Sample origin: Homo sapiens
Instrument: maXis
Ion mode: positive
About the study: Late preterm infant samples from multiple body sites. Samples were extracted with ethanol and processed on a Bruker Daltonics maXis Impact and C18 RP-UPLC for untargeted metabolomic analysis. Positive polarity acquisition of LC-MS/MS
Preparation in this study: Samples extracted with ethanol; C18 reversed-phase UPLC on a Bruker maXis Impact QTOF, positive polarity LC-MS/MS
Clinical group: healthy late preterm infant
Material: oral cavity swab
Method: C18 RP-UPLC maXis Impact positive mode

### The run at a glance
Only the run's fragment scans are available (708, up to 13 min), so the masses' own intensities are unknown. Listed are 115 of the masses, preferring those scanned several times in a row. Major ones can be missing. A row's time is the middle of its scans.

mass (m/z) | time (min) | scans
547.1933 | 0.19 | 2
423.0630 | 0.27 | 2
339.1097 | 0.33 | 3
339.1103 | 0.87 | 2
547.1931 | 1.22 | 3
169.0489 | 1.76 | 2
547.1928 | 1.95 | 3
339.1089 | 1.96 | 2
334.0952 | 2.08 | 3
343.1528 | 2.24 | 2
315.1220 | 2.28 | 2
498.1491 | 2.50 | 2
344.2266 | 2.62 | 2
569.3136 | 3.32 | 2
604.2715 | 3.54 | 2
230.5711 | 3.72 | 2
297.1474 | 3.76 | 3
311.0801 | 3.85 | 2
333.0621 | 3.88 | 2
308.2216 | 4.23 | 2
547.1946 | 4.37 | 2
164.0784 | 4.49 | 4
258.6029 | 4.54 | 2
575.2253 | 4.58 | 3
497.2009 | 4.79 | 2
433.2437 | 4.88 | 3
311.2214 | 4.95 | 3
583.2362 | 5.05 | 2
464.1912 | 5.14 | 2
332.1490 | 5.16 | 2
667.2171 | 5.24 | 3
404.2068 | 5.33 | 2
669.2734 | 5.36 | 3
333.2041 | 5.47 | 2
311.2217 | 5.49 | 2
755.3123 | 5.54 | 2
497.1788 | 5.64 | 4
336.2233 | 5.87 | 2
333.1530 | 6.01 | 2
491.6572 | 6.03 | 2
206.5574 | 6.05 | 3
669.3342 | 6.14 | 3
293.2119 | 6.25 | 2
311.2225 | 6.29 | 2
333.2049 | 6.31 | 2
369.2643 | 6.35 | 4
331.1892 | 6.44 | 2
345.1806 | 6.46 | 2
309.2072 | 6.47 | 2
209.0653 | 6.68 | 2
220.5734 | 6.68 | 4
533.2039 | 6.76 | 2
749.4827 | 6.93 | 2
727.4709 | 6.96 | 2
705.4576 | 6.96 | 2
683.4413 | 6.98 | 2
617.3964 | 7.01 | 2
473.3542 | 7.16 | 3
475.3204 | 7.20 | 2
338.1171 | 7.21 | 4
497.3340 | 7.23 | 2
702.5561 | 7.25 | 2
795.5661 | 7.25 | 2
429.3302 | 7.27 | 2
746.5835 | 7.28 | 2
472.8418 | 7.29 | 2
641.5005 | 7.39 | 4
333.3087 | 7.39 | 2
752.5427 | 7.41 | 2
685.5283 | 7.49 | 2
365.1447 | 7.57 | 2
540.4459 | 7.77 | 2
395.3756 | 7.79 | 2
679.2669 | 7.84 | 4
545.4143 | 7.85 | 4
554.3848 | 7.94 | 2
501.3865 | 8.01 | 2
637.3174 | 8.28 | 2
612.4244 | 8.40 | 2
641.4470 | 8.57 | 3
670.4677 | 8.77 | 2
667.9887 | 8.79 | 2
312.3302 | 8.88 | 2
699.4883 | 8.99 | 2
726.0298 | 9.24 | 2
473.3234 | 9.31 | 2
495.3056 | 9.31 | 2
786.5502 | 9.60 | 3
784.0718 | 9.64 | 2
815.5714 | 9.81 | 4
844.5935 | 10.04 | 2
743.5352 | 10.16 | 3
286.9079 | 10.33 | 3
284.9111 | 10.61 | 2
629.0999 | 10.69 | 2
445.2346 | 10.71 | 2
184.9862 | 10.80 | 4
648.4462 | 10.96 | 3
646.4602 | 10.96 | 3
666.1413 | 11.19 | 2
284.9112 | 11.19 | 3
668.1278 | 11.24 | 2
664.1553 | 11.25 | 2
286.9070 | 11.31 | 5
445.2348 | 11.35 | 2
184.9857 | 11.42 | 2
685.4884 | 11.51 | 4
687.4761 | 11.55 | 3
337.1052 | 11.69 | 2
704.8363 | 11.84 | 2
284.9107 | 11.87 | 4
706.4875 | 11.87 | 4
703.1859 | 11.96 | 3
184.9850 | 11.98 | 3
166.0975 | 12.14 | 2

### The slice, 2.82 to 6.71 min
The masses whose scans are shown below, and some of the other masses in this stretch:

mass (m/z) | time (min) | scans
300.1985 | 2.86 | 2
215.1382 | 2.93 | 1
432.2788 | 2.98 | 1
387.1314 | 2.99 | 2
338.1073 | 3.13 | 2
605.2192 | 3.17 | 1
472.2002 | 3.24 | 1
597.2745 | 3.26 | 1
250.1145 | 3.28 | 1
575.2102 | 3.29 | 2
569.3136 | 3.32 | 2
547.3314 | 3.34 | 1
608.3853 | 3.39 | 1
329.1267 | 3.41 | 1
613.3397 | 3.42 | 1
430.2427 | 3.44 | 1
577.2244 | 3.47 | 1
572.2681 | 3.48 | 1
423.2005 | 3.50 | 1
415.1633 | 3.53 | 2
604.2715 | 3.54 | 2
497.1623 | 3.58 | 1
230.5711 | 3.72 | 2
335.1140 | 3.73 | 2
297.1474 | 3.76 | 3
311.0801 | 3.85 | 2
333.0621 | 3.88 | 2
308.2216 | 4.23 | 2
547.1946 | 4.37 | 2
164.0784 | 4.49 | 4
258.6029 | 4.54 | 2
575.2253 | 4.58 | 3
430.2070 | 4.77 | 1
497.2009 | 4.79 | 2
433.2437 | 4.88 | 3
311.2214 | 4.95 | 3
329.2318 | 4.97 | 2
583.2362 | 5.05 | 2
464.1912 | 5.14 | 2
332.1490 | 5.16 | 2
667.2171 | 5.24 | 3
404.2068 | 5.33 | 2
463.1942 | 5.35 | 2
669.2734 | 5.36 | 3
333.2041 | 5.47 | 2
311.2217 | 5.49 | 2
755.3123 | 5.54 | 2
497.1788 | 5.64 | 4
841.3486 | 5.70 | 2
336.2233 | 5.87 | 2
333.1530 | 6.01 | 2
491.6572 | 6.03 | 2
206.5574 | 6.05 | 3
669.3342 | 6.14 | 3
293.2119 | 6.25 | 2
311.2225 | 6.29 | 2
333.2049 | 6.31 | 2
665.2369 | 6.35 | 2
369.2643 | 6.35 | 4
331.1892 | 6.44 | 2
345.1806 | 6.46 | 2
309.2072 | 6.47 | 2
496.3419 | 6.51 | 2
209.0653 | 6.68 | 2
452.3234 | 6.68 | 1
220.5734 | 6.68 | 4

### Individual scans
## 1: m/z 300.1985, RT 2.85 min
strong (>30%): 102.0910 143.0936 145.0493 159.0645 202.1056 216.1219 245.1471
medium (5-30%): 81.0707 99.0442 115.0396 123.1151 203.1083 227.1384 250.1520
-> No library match. No formula scored well. By mass alone: 81.0707 C6H9+.

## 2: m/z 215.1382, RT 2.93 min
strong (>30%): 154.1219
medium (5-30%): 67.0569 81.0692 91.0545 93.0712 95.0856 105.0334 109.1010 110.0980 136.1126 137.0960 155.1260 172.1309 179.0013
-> Ion formula probably C10H19N2O3+.
Ranked candidates for C10H18N2O3 [M+H]+:
2-[1-[(carbamoylamino)methyl]cyclohexyl]acetic acid, NC(=O)NCC1(CC(=O)O)CCCCC1, p=23%
not listed, p=77%
Assigned peaks:
m/z 172.1309 C9H18NO2+
m/z 154.1219 C9H16NO+
m/z 137.0960 C9H13O+
m/z 136.1126 C9H14N+
m/z 110.0980 C7H12N+
m/z 109.1010 C8H13+
m/z 105.0334 C7H5O+
m/z 95.0856 C7H11+
m/z 93.0712 C7H9+
m/z 91.0545 C7H7+
m/z 81.0692 C6H9+

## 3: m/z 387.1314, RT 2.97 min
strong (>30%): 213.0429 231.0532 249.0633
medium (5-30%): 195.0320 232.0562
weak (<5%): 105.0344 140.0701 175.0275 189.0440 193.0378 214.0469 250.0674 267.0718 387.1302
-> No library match. Ranked ion formulas (unconfirmed): C18H19N4O6+ 0.11.

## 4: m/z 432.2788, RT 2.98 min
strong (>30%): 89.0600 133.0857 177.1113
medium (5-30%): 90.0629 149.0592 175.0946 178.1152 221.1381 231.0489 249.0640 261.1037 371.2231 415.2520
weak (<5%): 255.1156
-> Likely Nonaethylene glycol, OCCOCCOCCOCCOCCOCCOCCOCCOCCO (C18H38O10, [M+NH4]+).
Ranked candidates for C18H38O10 [M+NH4]+:
Nonaethylene glycol, OCCOCCOCCOCCOCCOCCOCCOCCOCCO, p=85%
not listed, p=15%
Assigned peaks:
m/z 415.2520 C18H39O10+
m/z 371.2231 C16H35O9+
m/z 221.1381 C10H21O5+
m/z 177.1113 C8H17O4+
m/z 175.0946 C8H15O4+
m/z 149.0592 C9H9O2+
m/z 133.0857 C6H13O3+
m/z 89.0600 C4H9O2+

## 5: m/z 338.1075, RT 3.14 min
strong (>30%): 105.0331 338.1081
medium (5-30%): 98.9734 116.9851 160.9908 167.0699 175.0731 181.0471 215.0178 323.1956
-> Ion formula probably C18H18NaO5+. The selected precursor is its M+1 isotope peak.

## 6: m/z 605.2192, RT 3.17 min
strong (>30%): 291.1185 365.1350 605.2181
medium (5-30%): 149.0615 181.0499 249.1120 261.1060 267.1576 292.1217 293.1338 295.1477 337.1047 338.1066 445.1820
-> Likely Lyoniresinol 9'-glucoside, COc1cc(C2c3c(cc(OC)c(O)c3OC)CC(CO)C2COC2OC(CO)C(O)C(O)C2O)cc(OC)c1O or a close isomer (C28H38O13, [M+Na]+). Class: Lignan glycosides.
Assigned peaks:
m/z 605.2181 C28H38NaO13+ precursor
m/z 365.1350 C20H22NaO5+
m/z 337.1047 C18H18NaO5+
m/z 261.1060 C13H18NaO4+
m/z 181.0499 C9H9O4+

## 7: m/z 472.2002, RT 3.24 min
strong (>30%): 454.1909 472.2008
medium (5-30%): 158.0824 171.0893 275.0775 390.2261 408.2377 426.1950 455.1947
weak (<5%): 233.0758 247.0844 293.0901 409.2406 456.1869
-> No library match. No formula scored well. Mass differences fit H2O to 454.1909, CH2O2 to 426.1950.

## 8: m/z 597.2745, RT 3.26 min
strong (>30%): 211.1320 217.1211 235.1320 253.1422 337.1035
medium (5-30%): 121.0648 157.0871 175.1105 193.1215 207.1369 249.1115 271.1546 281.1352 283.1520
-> C26H45O15+; most likely C26H44O15 as [M+H]+. No structure assigned. A better scan would help confirm this.
Assigned peaks:
m/z 283.1520 C15H23O5+
m/z 281.1352 C15H21O5+
m/z 271.1546 C14H23O5+
m/z 253.1422 C14H21O4+
m/z 249.1115 C14H17O4+
m/z 235.1320 C14H19O3+
m/z 217.1211 C14H17O2+
m/z 211.1320 C12H19O3+
m/z 207.1369 C13H19O2+
m/z 193.1215 C12H17O2+
m/z 175.1105 C12H15O+
m/z 157.0871 C8H13O3+
m/z 121.0648 C8H9O+

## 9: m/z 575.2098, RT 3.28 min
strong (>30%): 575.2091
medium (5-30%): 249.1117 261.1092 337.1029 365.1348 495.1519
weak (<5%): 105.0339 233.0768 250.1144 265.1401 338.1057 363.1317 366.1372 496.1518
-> Likely Lyoniside, COc1cc(C2c3c(cc(OC)c(O)c3OC)CC(CO)C2COC2OCC(O)C(O)C2O)cc(OC)c1O or a close isomer (C27H36O12, [M+Na]+). A better scan would help confirm this.
Ranked candidates for C27H36O12 [M+Na]+:
Lyoniside, COc1cc(C2c3c(cc(OC)c(O)c3OC)CC(CO)C2COC2OCC(O)C(O)C2O)cc(OC)c1O, p=35%
not listed, p=65%
Assigned peaks:
m/z 575.2091 C27H36NaO12+ precursor
m/z 365.1348 C20H22NaO5+
m/z 337.1029 C18H18NaO5+
m/z 233.0768 C11H14NaO4+
m/z 105.0339 C7H5O+

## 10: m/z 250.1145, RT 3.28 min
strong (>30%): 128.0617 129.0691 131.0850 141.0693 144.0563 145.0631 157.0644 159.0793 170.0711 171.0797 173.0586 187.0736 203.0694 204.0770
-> Ion formula probably C14H17O4+. The selected precursor is its M+1 isotope peak.

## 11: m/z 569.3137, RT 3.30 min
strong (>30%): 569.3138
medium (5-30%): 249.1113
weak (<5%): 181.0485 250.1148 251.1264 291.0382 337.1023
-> Likely dodecaethylene glycol, OCCOCCOCCOCCOCCOCCOCCOCCOCCOCCOCCOCCO (C24H50O13, [M+Na]+). This ion alone may not settle the call.

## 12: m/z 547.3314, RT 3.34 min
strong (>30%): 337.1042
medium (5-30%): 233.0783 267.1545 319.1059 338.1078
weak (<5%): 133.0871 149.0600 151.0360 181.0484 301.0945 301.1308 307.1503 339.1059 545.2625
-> Comes out with scan 11, and the two masses fit one molecule, C24H50O13, as [M+Na]+ there and [M+H]+ here. So this ion is probably C24H51O13+.

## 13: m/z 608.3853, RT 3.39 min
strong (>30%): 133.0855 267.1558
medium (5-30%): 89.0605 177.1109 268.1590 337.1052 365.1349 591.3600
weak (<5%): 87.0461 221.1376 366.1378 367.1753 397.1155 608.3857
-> Likely HO-PEG13-OH, OCCOCCOCCOCCOCCOCCOCCOCCOCCOCCOCCOCCOCCO (C26H54O14, [M+NH4]+).
Ranked candidates for C26H54O14 [M+NH4]+:
HO-PEG13-OH, OCCOCCOCCOCCOCCOCCOCCOCCOCCOCCOCCOCCOCCO, p=72%
not listed, p=28%
Assigned peaks:
m/z 608.3857 C26H58NO14+ precursor
m/z 591.3600 C26H55O14+
m/z 267.1558 C15H23O4+
m/z 221.1376 C10H21O5+
m/z 177.1109 C8H17O4+
m/z 133.0855 C6H13O3+
m/z 89.0605 C4H9O2+

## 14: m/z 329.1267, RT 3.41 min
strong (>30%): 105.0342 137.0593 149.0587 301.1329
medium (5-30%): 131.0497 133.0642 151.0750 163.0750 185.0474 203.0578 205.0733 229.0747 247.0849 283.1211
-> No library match. Ranked ion formulas (unconfirmed): C21H17N2O2+ 0.21. Mass differences fit CO to 301.1329, CH2O2 to 283.1211.

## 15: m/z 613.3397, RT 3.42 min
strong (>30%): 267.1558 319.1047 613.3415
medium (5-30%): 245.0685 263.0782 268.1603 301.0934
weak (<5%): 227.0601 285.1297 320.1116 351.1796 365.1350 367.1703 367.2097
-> Elutes with scan 13, and together they fit one molecule, C26H54O14, as [M+NH4]+ there and [M+Na]+ here. C26H54O14, seen as [M+Na]+; assigned to HO-PEG13-OH, OCCOCCOCCOCCOCCOCCOCCOCCOCCOCCOCCOCCOCCO. This ion alone may not settle the call.
Assigned peaks:
m/z 613.3415 C26H54NaO14+ precursor
m/z 301.0934 C13H17O8+
m/z 263.0782 C10H15O8+

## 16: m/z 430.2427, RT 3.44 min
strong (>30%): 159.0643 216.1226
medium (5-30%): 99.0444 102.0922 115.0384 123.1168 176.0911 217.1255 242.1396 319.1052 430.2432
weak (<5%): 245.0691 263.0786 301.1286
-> Likely COC(=O)CCC(=O)OCCN1C(C)(C)CC(OC(=O)CCC(=O)OC)CC1(C)C (C21H35NO8, [M+H]+).
Ranked candidates for C21H35NO8 [M+H]+:
COC(=O)CCC(=O)OCCN1C(C)(C)CC(OC(=O)CCC(=O)OC)CC1(C)C, p=77%
not listed, p=23%
Assigned peaks:
m/z 430.2432 C21H36NO8+ precursor
m/z 242.1396 C12H20NO4+
m/z 216.1226 C10H18NO4+
m/z 176.0911 C7H14NO4+
m/z 159.0643 C7H11O4+
m/z 123.1168 C9H15+
m/z 115.0384 C5H7O3+
m/z 102.0922 C5H12NO+
m/z 99.0444 C5H7O2+

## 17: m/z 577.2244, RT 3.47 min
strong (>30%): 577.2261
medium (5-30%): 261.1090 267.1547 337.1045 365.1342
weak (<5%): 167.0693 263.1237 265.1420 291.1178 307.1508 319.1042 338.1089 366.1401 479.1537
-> Tentatively Ssioriside, COc1cc(CC(CO)C(COC2OCC(O)C(O)C2O)Cc2cc(OC)c(O)c(OC)c2)cc(OC)c1O or a related isomer (C27H38O12, [M+Na]+). Class: Lignan glycosides. This ion alone may not settle the call.
Assigned peaks:
m/z 577.2261 C27H38NaO12+ precursor
m/z 365.1342 C20H22NaO5+
m/z 337.1045 C18H18NaO5+
m/z 319.1042 C13H19O9+
m/z 267.1547 C13H24NaO4+
m/z 263.1237 C13H20NaO4+

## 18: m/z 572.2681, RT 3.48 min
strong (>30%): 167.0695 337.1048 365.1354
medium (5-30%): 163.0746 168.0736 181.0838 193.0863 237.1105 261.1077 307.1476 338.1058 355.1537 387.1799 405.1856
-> Comes out with scan 17, and the two masses fit one molecule, C27H38O12, as [M+Na]+ there and [M+NH4]+ here. Tentatively Ssioriside, COc1cc(CC(CO)C(COC2OCC(O)C(O)C2O)Cc2cc(OC)c(O)c(OC)c2)cc(OC)c1O or a related isomer (C27H38O12, [M+NH4]+).

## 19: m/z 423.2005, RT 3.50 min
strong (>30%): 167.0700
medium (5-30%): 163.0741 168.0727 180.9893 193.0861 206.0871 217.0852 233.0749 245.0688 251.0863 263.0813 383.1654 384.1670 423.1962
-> C22H31O8+; most likely C22H30O8 as [M+H]+. No structure assigned.
Ranked candidates for C22H30O8 [M+H]+:
5,5'-Dimethoxysecoisolariciresinol, COc1cc(CC(CO)C(CO)Cc2cc(OC)c(O)c(OC)c2)cc(OC)c1O, p=48%
COc1cc(CC(O)C(O)CC(O)CCc2cc(OC)c(O)c(OC)c2)ccc1O, p=4%
not listed, p=48%
Assigned peaks:
m/z 383.1654 C19H27O8+
m/z 217.0852 C13H13O3+
m/z 193.0861 C11H13O3+
m/z 167.0700 C9H11O3+
m/z 163.0741 C10H11O2+

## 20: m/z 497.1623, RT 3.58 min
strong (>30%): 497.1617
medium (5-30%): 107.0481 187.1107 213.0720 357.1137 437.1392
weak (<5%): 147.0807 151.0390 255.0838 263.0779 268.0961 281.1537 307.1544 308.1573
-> C21H30NaO12+; most likely C21H30O12 as [M+Na]+. No structure assigned.
Assigned peaks:
m/z 497.1617 C21H30NaO12+ precursor
m/z 437.1392 C19H26NaO10+
m/z 263.0779 C10H15O8+
m/z 213.0720 C8H14NaO5+
m/z 151.0390 C8H7O3+
m/z 147.0807 C10H11O+

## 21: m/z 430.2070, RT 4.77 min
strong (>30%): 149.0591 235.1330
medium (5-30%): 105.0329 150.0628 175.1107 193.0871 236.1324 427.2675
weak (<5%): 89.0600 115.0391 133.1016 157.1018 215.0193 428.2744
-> C20H32NO9+; most likely C20H28O9 as [M+NH4]+. No structure assigned. Class: Benzene and substituted derivatives.
Assigned peaks:
m/z 235.1330 C14H19O3+
m/z 215.0193 C8H7O7+
m/z 193.0871 C11H13O3+
m/z 175.1107 C12H15O+
m/z 157.1018 C12H13+
m/z 149.0591 C9H9O2+
m/z 105.0329 C7H5O+
m/z 89.0600 C4H9O2+

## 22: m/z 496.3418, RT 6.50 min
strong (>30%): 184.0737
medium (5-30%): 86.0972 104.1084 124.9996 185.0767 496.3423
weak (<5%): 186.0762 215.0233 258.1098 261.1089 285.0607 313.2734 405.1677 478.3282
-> LPC 16:0, C24H50NO7P, [M+H]+ (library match).
Assigned peaks:
m/z 496.3423 C24H51NO7P+ precursor
m/z 478.3282 C24H49NO6P+
m/z 313.2734 C19H37O3+
m/z 124.9996 C2H6O4P+
m/z 104.1084 C5H14NO+
m/z 86.0972 C5H12N+

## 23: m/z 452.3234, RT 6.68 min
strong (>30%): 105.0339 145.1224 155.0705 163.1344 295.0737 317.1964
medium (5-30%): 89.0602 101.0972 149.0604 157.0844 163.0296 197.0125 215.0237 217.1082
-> Composition C22H46NO8+; not identified further.
Assigned peaks:
m/z 217.1082 C10H17O5+
m/z 157.0844 C8H13O3+
m/z 155.0705 C8H11O3+
m/z 149.0604 C9H9O2+
m/z 145.1224 C8H17O2+
m/z 105.0339 C7H5O+
m/z 101.0972 C6H13O+
m/z 89.0602 C4H9O2+

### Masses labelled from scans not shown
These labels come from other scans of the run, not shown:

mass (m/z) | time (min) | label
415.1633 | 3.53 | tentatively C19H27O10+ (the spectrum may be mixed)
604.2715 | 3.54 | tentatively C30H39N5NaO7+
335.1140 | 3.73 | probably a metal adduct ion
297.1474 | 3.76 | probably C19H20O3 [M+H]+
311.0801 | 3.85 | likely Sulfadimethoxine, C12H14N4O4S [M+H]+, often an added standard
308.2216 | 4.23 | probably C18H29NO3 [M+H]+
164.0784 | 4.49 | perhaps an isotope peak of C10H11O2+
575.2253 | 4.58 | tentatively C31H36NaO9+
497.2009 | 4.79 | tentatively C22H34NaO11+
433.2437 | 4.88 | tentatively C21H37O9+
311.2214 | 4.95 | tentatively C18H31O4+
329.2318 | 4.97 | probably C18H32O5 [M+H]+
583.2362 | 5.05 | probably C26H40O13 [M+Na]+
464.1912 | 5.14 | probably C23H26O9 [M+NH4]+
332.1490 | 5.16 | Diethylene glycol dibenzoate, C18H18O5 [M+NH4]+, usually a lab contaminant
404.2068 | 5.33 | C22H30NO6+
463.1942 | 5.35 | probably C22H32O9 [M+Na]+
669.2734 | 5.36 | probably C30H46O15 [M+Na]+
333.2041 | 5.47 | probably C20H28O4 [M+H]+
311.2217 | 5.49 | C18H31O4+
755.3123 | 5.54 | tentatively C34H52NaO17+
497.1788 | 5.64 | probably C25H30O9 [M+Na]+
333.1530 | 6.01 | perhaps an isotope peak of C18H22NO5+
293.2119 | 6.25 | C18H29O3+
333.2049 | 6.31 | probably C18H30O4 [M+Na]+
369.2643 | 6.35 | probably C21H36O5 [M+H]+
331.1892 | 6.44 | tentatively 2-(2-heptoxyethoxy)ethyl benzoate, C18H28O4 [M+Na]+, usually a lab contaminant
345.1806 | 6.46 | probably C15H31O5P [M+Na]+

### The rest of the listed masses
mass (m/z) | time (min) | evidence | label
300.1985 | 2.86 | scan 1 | unknown
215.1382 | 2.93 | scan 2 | tentatively C10H19N2O3+
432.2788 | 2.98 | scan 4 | likely Nonaethylene glycol, C18H38O10 [M+NH4]+, usually a lab contaminant
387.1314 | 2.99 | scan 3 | unknown
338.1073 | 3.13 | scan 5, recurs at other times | perhaps an isotope peak of C18H18NaO5+ (perhaps background, or a peak's tail)
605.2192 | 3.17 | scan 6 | likely Lyoniresinol 9'-glucoside or an isomer, C28H38O13 [M+Na]+
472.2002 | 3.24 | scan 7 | unknown
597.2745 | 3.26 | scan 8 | probably C26H44O15 [M+H]+
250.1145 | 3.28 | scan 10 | perhaps an isotope peak of C14H17O4+
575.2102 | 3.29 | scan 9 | likely Lyoniside or an isomer, C27H36O12 [M+Na]+
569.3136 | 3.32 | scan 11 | likely dodecaethylene glycol, C24H50O13 [M+Na]+, usually a lab contaminant
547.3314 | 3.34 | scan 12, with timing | probably [M+H]+ of the molecule that gives 569.3136 (likely dodecaethylene glycol), usually a lab contaminant
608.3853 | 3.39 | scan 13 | likely HO-PEG13-OH, C26H54O14 [M+NH4]+, usually a lab contaminant
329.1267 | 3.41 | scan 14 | unknown
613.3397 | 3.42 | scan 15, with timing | probably [M+Na]+ of the molecule that gives 608.3853 (likely HO-PEG13-OH), usually a lab contaminant
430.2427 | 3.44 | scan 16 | likely COC(=O)CCC(=O)OCCN1C(C)(C)CC(OC(=O)CCC(=O)OC)CC1(C)C, C21H35NO8 [M+H]+, usually a lab contaminant
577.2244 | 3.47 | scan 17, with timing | probably [M+Na]+ of the molecule that gives 572.2681 (tentatively Ssioriside or an isomer)
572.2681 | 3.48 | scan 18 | tentatively Ssioriside or an isomer, C27H38O12 [M+NH4]+
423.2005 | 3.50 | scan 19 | probably C22H30O8 [M+H]+
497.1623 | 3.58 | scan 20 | probably C21H30O12 [M+Na]+
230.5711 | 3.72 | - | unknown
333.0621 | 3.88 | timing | probably [M+Na]+ of the molecule that gives 311.0801 (likely Sulfadimethoxine), often an added standard
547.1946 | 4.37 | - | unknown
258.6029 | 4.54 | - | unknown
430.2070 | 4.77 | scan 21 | probably C20H28O9 [M+NH4]+
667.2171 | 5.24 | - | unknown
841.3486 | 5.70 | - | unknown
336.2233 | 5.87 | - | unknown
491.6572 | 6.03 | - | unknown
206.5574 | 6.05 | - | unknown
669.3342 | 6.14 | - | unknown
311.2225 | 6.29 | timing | probably [M+H]+ of the molecule that gives 333.2049 (C18H30O4)
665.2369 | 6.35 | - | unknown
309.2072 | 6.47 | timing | probably [M+H]+ of the molecule that gives 331.1892 (tentatively 2-(2-heptoxyethoxy)ethyl benzoate), usually a lab contaminant
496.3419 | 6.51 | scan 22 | putatively LPC 16:0, C24H50NO7P [M+H]+
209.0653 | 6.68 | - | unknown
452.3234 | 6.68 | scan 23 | C22H46NO8+
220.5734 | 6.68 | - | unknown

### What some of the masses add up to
- At 3.32 min, 2 masses probably come from one molecule, likely dodecaethylene glycol (C24H50O13), usually a lab contaminant: 569.3136 [M+Na]+ and 547.3314 [M+H]+.
- At 3.39 min, 2 masses probably come from one molecule, likely HO-PEG13-OH (C26H54O14), usually a lab contaminant: 608.3853 [M+NH4]+ and 613.3397 [M+Na]+.
- At 3.48 min, 2 masses probably come from one molecule, tentatively Ssioriside or an isomer (C27H38O12): 572.2681 [M+NH4]+ and 577.2244 [M+Na]+.
- At 3.85 min, 2 masses probably come from one molecule, likely Sulfadimethoxine (C12H14N4O4S), often an added standard: 311.0801 [M+H]+ and 333.0621 [M+Na]+.
- At 6.31 min, 2 masses probably come from one molecule, C18H30O4: 333.2049 [M+Na]+ and 311.2225 [M+H]+.
- At 6.44 min, 2 masses probably come from one molecule, tentatively 2-(2-heptoxyethoxy)ethyl benzoate (C18H28O4), usually a lab contaminant: 331.1892 [M+Na]+ and 309.2072 [M+H]+.